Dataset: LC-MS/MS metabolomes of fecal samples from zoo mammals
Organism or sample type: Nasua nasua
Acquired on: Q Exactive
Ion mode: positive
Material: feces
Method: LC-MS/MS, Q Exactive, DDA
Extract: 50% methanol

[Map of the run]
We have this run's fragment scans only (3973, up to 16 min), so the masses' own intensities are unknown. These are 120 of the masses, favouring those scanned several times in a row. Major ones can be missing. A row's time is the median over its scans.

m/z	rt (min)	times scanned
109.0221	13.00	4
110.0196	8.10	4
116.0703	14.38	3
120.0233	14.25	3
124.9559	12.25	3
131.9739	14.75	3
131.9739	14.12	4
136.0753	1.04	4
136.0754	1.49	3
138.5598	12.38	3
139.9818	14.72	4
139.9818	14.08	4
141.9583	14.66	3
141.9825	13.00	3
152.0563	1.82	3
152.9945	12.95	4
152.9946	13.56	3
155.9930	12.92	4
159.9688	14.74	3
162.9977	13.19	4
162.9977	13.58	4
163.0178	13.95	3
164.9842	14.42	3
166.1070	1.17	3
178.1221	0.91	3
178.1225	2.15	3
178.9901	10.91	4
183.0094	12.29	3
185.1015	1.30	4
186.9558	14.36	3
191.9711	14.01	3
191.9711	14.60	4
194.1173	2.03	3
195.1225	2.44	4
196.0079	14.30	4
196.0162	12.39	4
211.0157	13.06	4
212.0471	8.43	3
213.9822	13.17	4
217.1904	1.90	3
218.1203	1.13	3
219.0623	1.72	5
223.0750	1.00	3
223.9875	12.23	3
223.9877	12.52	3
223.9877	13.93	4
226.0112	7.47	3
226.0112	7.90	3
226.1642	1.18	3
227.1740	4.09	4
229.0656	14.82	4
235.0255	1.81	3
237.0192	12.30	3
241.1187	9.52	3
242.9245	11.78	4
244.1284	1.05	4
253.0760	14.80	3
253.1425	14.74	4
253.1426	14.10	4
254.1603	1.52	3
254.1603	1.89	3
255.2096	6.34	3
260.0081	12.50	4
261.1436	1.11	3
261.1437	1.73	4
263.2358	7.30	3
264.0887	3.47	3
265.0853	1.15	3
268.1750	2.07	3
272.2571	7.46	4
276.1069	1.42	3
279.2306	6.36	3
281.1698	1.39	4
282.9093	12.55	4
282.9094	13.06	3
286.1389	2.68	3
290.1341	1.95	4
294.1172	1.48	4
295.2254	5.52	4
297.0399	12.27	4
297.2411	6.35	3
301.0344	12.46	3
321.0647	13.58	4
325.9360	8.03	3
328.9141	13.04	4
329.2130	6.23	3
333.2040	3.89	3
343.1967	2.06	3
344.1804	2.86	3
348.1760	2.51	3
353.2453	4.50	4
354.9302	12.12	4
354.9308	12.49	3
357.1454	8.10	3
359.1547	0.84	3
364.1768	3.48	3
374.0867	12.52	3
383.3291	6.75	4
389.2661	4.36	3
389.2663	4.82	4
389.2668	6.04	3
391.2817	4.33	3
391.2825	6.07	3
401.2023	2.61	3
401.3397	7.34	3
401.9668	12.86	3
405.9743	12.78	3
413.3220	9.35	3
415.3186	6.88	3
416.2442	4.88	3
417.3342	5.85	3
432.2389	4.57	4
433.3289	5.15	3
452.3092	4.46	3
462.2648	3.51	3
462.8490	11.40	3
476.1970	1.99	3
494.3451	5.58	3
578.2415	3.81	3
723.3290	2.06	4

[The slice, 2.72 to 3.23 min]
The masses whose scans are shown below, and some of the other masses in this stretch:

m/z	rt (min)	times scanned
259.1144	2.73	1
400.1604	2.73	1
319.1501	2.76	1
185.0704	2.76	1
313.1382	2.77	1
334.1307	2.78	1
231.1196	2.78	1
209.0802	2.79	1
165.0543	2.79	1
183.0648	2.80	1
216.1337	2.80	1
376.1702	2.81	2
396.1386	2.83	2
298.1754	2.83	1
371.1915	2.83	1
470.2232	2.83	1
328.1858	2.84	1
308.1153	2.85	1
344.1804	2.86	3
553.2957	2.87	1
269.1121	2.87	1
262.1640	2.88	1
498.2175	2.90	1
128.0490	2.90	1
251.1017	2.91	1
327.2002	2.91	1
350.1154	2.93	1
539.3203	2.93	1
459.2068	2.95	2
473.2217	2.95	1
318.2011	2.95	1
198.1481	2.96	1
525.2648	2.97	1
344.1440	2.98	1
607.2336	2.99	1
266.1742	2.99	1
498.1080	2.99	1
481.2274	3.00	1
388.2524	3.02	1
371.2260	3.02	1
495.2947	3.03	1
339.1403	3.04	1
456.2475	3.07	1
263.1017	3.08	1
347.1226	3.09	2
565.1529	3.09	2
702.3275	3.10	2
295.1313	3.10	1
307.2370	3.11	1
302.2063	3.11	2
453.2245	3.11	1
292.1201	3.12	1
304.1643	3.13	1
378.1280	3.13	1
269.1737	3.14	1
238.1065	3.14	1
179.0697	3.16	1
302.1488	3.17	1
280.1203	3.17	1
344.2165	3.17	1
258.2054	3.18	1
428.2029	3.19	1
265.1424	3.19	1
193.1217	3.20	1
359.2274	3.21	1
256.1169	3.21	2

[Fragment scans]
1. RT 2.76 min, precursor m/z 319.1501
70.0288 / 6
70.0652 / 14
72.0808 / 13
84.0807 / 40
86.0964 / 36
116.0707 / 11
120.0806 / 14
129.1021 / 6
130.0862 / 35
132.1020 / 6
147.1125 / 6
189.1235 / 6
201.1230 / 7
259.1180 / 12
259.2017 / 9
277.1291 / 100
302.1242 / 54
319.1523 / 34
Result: Mass differences fit NH3 to 302.1242. Ion formula probably C14H19N6O3+. A better scan would help confirm this.

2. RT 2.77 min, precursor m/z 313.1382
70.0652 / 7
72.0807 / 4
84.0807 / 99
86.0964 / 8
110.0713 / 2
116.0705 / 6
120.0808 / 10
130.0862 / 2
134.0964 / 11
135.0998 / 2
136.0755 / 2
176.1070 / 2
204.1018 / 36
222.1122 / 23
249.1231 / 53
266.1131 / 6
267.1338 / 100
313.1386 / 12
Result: Assigned ions: 267.1338 C13H19N2O4+, 249.1231 C13H17N2O3+, 84.0807 C5H10N+. Ion formula probably C14H21N2O6+.
Ranked candidates for C14H17NO6 [M+NH4]+: 2-[[(1R)-1-carboxy-2-phenylethyl]amino]pentanedioic acid, O=C(O)CCC(NC(Cc1ccccc1)C(=O)O)C(=O)O 0.12; not listed 0.88

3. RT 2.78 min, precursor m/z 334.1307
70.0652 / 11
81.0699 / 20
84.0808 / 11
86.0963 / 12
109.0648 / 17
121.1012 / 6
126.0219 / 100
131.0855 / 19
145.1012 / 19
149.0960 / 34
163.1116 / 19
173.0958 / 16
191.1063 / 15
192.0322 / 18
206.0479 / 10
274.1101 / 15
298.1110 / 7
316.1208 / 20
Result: Assigned product ions: 149.0960 C10H13O+, 126.0219 C2H8NO3S+. Ion formula probably C14H24NO6S+.

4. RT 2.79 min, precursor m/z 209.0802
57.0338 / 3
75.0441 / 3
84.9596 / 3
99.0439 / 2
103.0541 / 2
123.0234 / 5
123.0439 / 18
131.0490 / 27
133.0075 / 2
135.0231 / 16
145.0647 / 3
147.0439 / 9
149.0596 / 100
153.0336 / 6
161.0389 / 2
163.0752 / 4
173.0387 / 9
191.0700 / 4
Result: Fragment formulas: 149.0596 C9H9O2+, 131.0490 C9H7O+. Ion formula C11H13O4+; adduct and structure open.

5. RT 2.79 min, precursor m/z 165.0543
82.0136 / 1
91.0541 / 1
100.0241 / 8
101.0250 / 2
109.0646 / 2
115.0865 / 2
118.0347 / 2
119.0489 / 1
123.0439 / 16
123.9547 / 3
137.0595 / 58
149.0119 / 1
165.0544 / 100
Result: Assigned ions: 137.0595 C8H9O2+, 123.0439 C7H7O2+. Ion formula C9H9O3+; adduct and structure open.

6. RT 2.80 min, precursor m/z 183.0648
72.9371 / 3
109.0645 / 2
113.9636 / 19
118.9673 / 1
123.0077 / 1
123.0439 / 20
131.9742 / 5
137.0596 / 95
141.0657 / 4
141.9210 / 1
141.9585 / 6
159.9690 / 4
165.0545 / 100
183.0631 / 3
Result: Mass differences fit H2O to 165.0545, CH2O2 to 137.0596, C2H4O2 to 123.0439. Assigned product ions: 165.0545 C9H9O3+, 137.0596 C8H9O2+, 123.0439 C7H7O2+. Tentatively 3,5-Dihydroxyphenylpropionoic acid, O=C(O)CCc1cc(O)cc(O)c1 (C9H10O4, [M+H]+).
Ranked candidates for C9H10O4 [M+H]+: 3,5-Dihydroxyphenylpropionoic acid, O=C(O)CCc1cc(O)cc(O)c1 0.62; not listed 0.38

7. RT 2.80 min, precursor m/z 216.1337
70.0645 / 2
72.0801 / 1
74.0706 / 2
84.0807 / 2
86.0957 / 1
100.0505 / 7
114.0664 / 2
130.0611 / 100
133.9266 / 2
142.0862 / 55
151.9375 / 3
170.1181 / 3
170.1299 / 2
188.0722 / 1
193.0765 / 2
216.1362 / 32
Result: Candidate ion formulas, none certain: C9H18N3O3+ 0.90. The first would be C9H17N3O3 as [M+H]+. If C9H18N3O3+: fragment formulas: 142.0862 C7H12NO2+, 130.0611 C4H8N3O2+, 100.0505 C3H6N3O+.

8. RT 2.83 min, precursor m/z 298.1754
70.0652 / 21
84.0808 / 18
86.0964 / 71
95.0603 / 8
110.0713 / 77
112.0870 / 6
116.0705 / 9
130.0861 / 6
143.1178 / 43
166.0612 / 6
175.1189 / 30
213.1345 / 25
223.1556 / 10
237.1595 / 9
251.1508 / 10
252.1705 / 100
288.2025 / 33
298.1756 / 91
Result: Mass differences fit CH2O2 to 252.1705. Candidate ion formulas, none certain: C14H24N3O4+ 0.62. The first would be C14H23N3O4 as [M+H]+. If C14H24N3O4+: assigned product ions: 252.1705 C13H22N3O2+, 110.0713 C5H8N3+. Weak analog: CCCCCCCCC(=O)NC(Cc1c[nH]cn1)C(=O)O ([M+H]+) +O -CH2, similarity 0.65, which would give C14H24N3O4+.

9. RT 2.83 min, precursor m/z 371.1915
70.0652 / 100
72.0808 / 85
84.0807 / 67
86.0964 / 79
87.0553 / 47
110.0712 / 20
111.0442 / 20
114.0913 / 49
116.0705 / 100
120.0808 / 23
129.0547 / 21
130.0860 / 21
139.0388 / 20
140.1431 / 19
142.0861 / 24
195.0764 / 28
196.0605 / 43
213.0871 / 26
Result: C16H27N4O6+; most likely C16H26N4O6 as [M+H]+. No structure assigned.

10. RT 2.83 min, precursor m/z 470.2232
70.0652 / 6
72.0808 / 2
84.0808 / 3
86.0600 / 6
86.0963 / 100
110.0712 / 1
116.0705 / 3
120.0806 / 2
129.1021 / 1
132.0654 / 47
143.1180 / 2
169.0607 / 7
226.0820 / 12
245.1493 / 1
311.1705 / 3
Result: Fragment formulas: 132.0654 C5H10NO3+, 86.0963 C5H12N+. Ion formula C20H32N5O8+; adduct and structure open. Class: Polypeptides.

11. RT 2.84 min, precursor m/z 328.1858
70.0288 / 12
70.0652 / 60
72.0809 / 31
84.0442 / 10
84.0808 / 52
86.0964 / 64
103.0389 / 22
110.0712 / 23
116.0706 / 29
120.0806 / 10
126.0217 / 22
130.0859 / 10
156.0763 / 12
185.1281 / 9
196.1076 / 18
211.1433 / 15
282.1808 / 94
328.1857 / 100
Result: Peaks explained: 282.1808 C14H24N3O3+, 86.0964 C5H12N+. C15H26N3O5+; most likely C15H25N3O5 as [M+H]+. No structure assigned.

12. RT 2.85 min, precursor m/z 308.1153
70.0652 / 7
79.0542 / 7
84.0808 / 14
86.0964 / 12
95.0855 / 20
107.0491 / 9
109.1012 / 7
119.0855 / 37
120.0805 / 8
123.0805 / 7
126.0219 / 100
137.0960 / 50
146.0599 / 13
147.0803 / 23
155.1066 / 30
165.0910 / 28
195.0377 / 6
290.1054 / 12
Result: Mass differences fit H2O to 290.1054. Peaks explained: 155.1066 C9H15O2+, 137.0960 C9H13O+, 126.0219 C2H8NO3S+, 119.0855 C9H11+. C12H22NO6S+; most likely C12H21NO6S as [M+H]+. No structure assigned.

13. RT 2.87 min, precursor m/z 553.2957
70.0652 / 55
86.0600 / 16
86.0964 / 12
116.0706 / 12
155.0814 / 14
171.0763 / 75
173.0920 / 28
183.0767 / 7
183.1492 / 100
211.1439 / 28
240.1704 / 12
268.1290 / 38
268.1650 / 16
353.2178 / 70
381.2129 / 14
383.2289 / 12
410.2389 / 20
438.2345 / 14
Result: Assigned product ions: 183.1492 C10H19N2O+, 171.0763 C7H11N2O3+, 70.0652 C4H8N+. C25H41N6O8+; most likely C25H40N6O8 as [M+H]+. No structure assigned.

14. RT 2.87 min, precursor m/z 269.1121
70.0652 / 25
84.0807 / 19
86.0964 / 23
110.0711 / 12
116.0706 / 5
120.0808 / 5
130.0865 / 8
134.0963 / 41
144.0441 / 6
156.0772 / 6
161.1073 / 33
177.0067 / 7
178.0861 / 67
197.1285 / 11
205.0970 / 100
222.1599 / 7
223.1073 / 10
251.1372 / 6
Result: Fragment formulas: 205.0970 C11H13N2O2+, 178.0861 C10H12NO2+, 161.1073 C10H13N2+, 134.0963 C9H12N+, 86.0964 C5H12N+, 70.0652 C4H8N+. C12H17N2O5+; most likely C12H16N2O5 as [M+H]+. No structure assigned. Class: Carboxylic acids and derivatives.
Ranked candidates for C12H16N2O5 [M+H]+: NC(CCCCn1c(C=O)ccc1C(=O)O)C(=O)O (in silico) 0.18; not listed 0.82

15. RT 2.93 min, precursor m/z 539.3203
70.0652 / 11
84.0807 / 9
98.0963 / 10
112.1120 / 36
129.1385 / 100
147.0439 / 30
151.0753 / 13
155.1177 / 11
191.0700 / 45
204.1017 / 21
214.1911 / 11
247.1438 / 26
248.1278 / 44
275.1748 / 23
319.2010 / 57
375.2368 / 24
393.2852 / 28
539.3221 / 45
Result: Assigned ions: 319.2010 C18H27N2O3+, 248.1278 C14H18NO3+, 191.0700 C11H11O3+, 129.1385 C7H17N2+. C30H43N4O5+; most likely C30H42N4O5 as [M+H]+. No structure assigned.
Ranked candidates for C30H42N4O5 [M+H]+: COc1ccc(C=CC(=O)N2CCCCNCCCNC(c3ccc(O)cc3)CC(=O)NCCC2)cc1OC (in silico) 0.11; not listed 0.89

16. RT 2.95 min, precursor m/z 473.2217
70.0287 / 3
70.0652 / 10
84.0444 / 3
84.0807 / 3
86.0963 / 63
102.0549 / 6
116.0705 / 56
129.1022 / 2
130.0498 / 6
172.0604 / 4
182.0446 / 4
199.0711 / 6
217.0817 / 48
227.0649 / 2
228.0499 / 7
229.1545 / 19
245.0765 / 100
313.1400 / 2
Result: Assigned product ions: 245.0765 C9H13N2O6+, 229.1545 C11H21N2O3+, 217.0817 C8H13N2O5+, 116.0705 C5H10NO2+, 86.0963 C5H12N+, 70.0652 C4H8N+. Ion formula C20H33N4O9+; adduct and structure open.

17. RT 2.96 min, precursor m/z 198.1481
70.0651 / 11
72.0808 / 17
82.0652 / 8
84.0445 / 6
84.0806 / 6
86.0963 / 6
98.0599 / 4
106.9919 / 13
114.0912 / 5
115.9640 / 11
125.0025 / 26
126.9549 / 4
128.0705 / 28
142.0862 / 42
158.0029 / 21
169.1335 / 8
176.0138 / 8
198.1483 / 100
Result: Assigned product ions: 142.0862 C7H12NO2+, 128.0705 C6H10NO2+. Ion formula C11H20NO2+; adduct and structure open.

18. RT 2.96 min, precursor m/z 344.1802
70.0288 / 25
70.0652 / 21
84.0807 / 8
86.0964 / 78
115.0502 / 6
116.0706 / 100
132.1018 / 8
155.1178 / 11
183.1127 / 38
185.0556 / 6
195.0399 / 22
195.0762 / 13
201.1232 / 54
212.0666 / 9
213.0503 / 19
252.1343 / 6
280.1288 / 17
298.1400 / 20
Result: Mass differences fit C2H6O to 298.1400. Assigned product ions: 201.1232 C9H17N2O3+, 183.1127 C9H15N2O2+, 116.0706 C5H10NO2+, 86.0964 C5H12N+, 70.0652 C4H8N+, 70.0288 C3H4NO+. C15H26N3O6+; most likely C15H25N3O6 as [M+H]+. No structure assigned. Class: Carboxylic acids and derivatives.
Ranked candidates for C15H25N3O6 [M+H]+: Asp-Ile-Pro, CCC(C)C(NC(=O)C(N)CC(=O)O)C(=O)N1CCCC1C(=O)O 0.09; Ile-Asp-Pro, CCC(C)C(N)C(=O)NC(CC(=O)O)C(=O)N1CCCC1C(=O)O 0.05; Leu-Asp-Pro, CC(C)CC(N)C(=O)NC(CC(=O)O)C(=O)N1CCCC1C(=O)O 0.04; not listed 0.82

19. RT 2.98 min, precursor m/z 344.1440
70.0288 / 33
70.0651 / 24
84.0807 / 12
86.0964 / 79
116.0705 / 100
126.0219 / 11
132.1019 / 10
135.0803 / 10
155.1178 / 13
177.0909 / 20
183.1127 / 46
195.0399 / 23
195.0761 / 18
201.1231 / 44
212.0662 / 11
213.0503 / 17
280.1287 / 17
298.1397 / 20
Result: Ion formula probably C14H22N3O7+. Another ion of the same compound would help confirm this.

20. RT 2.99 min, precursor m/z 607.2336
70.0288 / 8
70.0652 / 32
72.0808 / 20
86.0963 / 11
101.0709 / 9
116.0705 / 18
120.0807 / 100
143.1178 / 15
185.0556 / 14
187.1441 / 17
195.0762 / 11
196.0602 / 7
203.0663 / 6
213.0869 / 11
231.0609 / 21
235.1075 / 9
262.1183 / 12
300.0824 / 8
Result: Fragments: 120.0807 C8H10N+, 70.0652 C4H8N+. C26H35N6O11+; most likely C26H34N6O11 as [M+H]+. No structure assigned.

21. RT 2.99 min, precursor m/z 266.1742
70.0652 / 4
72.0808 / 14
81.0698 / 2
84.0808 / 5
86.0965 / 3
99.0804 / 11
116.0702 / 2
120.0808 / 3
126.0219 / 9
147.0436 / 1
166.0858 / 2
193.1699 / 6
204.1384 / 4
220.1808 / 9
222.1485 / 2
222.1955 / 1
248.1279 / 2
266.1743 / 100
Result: Assigned ions: 204.1384 C13H18NO+, 99.0804 C6H11O+, 84.0808 C5H10N+, 72.0808 C4H10N+. C15H24NO3+; most likely C15H23NO3 as [M+H]+. No structure assigned.
Ranked candidates for C15H23NO3 [M+H]+: oxprenolol, C=CCOc1ccccc1OCC(O)CNC(C)C 0.26; not listed 0.74

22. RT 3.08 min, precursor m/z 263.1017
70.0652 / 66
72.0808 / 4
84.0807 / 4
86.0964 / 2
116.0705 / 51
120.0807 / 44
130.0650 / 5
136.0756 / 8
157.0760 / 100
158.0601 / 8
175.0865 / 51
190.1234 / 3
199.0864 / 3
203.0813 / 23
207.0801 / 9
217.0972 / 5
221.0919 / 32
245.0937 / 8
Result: Peaks explained: 175.0865 C10H11N2O+, 157.0760 C10H9N2+, 70.0652 C4H8N+. Ion formula C13H15N2O4+; adduct and structure open.
Ranked candidates for C13H14N2O4 [M+H]+: CC(=O)N1C(C(=O)O)CC2(O)c3ccccc3NC12 0.16; not listed 0.84

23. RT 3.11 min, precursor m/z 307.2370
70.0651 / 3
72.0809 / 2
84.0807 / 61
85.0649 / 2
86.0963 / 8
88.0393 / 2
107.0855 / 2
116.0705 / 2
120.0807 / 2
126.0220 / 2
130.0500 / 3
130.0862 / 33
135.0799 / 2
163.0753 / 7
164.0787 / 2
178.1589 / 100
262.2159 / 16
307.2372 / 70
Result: Assigned product ions: 262.2159 C17H28NO+, 178.1589 C12H20N+, 163.0753 C10H11O2+, 130.0862 C6H12NO2+, 86.0963 C5H12N+, 84.0807 C5H10N+. Ion formula C18H31N2O2+; adduct and structure open. Class: Carboxylic acids and derivatives.

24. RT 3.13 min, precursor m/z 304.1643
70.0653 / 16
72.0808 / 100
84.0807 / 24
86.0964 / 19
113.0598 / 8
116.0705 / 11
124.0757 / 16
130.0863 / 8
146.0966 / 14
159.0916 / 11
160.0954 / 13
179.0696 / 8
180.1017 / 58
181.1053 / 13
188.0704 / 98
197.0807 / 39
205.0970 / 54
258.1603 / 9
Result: Marker ions: 72.0808 valine immonium. Level 3: C16H21N3O3 | [M+H]+ | Val-trp or isomer | CC(C)C(N)C(=O)NC(Cc1c[nH]c2ccccc12)C(=O)O. Class: Organic acids and derivatives > Carboxylic acids and derivatives.

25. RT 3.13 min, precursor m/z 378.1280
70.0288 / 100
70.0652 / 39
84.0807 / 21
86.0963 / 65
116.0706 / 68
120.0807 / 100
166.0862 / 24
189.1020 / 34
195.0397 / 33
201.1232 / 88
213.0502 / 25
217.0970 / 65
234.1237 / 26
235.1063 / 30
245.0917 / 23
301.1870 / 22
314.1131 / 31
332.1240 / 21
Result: Mass differences fit CH2O2 to 332.1240, CH2O2 + H2O to 314.1131. C17H20N3O7+; most likely C17H19N3O7 as [M+H]+. No structure assigned. A better scan would help confirm this.
Ranked candidates for C17H19N3O7 [M+H]+: O=C(O)CC(NC(=O)CC1NC(=O)C(Cc2ccccc2)NC1=O)C(=O)O 0.12; O=C(O)CC1NC(=O)C(CC(=O)O)NC(=O)C(Cc2ccccc2)NC1=O (in silico) 0.03; not listed 0.85

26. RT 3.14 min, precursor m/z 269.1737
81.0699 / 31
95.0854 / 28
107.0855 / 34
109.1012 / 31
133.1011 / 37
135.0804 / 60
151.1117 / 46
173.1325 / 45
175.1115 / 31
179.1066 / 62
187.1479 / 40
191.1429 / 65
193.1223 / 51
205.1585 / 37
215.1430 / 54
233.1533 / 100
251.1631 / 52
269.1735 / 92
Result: Fragments: 233.1533 C15H21O2+, 191.1429 C13H19O+, 135.0804 C9H11O+. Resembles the [M+H]+ spectrum of Verrucarol (CC1=CC2OC3CC(O)C(C)(C2(CO)CC1)C31CO1, m/z 267.1591); the precursor differs by +H2. Formula C15H24O4, [M+H]+. The scaffold is a hypothesis.

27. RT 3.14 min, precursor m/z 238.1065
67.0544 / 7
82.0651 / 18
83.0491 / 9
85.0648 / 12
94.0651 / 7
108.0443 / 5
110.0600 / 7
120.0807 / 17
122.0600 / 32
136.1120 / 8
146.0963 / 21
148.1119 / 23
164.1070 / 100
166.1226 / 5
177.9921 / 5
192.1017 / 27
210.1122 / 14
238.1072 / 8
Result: Fragments: 192.1017 C11H14NO2+, 164.1070 C10H14NO+, 148.1119 C10H14N+, 122.0600 C7H8NO+. C12H16NO4+; most likely C12H15NO4 as [M+H]+. No structure assigned.

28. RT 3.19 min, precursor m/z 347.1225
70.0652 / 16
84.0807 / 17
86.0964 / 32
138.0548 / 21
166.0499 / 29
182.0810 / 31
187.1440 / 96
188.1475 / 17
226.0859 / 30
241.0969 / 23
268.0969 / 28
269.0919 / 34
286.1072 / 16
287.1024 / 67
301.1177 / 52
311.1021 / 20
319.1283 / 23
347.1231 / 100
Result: Mass differences fit CO to 319.1283, 2 H2O to 311.1021, CH2O2 to 301.1177, C2H4O2 to 287.1024. Ion formula probably C17H19N2O6+.

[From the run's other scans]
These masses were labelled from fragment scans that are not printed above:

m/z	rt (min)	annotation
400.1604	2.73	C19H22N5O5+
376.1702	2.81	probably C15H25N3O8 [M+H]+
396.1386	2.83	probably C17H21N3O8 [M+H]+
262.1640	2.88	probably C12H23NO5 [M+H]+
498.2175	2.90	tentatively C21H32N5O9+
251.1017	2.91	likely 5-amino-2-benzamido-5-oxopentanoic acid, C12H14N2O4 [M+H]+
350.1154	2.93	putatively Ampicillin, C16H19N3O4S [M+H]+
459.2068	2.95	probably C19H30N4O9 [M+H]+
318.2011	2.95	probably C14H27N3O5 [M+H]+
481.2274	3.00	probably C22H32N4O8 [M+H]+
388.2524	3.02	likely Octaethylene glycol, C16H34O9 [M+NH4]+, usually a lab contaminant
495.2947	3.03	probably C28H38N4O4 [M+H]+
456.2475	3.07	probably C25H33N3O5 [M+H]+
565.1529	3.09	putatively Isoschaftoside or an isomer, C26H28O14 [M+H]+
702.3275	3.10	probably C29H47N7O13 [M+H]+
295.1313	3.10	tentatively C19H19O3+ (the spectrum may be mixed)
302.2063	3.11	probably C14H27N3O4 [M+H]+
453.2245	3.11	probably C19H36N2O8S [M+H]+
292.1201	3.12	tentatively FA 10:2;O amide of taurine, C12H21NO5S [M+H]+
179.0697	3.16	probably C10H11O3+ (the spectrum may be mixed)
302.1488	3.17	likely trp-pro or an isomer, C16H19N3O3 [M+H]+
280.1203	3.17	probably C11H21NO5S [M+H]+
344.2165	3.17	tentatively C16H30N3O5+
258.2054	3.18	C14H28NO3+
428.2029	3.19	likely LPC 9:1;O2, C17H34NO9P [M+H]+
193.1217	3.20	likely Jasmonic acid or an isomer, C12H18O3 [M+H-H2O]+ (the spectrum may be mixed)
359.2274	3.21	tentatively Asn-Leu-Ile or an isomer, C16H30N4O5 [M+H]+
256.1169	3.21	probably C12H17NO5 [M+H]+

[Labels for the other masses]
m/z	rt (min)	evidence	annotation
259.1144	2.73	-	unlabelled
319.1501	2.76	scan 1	tentatively C14H19N6O3+
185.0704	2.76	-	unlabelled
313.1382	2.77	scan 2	tentatively C14H21N2O6+
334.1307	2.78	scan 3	tentatively C14H24NO6S+
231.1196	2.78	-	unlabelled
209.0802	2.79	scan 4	C11H13O4+
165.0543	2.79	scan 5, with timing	probably [M+H-H2O]+ of the molecule that gives 183.0648 (tentatively 3,5-Dihydroxyphenylpropionoic acid)
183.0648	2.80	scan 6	tentatively 3,5-Dihydroxyphenylpropionoic acid, C9H10O4 [M+H]+
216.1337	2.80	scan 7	unlabelled
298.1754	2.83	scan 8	unlabelled
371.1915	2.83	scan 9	probably C16H26N4O6 [M+H]+
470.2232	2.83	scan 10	C20H32N5O8+
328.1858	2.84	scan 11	probably C15H25N3O5 [M+H]+
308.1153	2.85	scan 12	probably C12H21NO6S [M+H]+
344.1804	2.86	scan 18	probably C15H25N3O6 [M+H]+
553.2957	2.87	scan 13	probably C25H40N6O8 [M+H]+
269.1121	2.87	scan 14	probably C12H16N2O5 [M+H]+
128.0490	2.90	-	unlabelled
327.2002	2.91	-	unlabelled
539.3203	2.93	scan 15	probably C30H42N4O5 [M+H]+
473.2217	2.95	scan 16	C20H33N4O9+
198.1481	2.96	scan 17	C11H20NO2+
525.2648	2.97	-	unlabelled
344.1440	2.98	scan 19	tentatively C14H22N3O7+
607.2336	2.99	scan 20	probably C26H34N6O11 [M+H]+
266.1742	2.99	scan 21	probably C15H23NO3 [M+H]+
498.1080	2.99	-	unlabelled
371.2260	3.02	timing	probably [M+H]+ of the molecule that gives 388.2524 (likely Octaethylene glycol), usually a lab contaminant
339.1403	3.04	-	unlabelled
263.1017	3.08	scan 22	C13H15N2O4+
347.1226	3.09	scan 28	tentatively C17H19N2O6+
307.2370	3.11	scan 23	C18H31N2O2+
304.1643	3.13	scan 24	tentatively Val-trp or an isomer, C16H21N3O3 [M+H]+
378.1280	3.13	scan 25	probably C17H19N3O7 [M+H]+
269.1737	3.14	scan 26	probably C15H24O4 [M+H]+
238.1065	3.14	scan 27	probably C12H15NO4 [M+H]+
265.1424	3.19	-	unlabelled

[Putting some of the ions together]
- At 2.80 min, 2 masses probably come from one molecule, tentatively 3,5-Dihydroxyphenylpropionoic acid (C9H10O4): 183.0648 [M+H]+ and 165.0543 [M+H-H2O]+.
- At 3.02 min, 2 masses probably come from one molecule, likely Octaethylene glycol (C16H34O9), usually a lab contaminant: 388.2524 [M+NH4]+ and 371.2260 [M+H]+.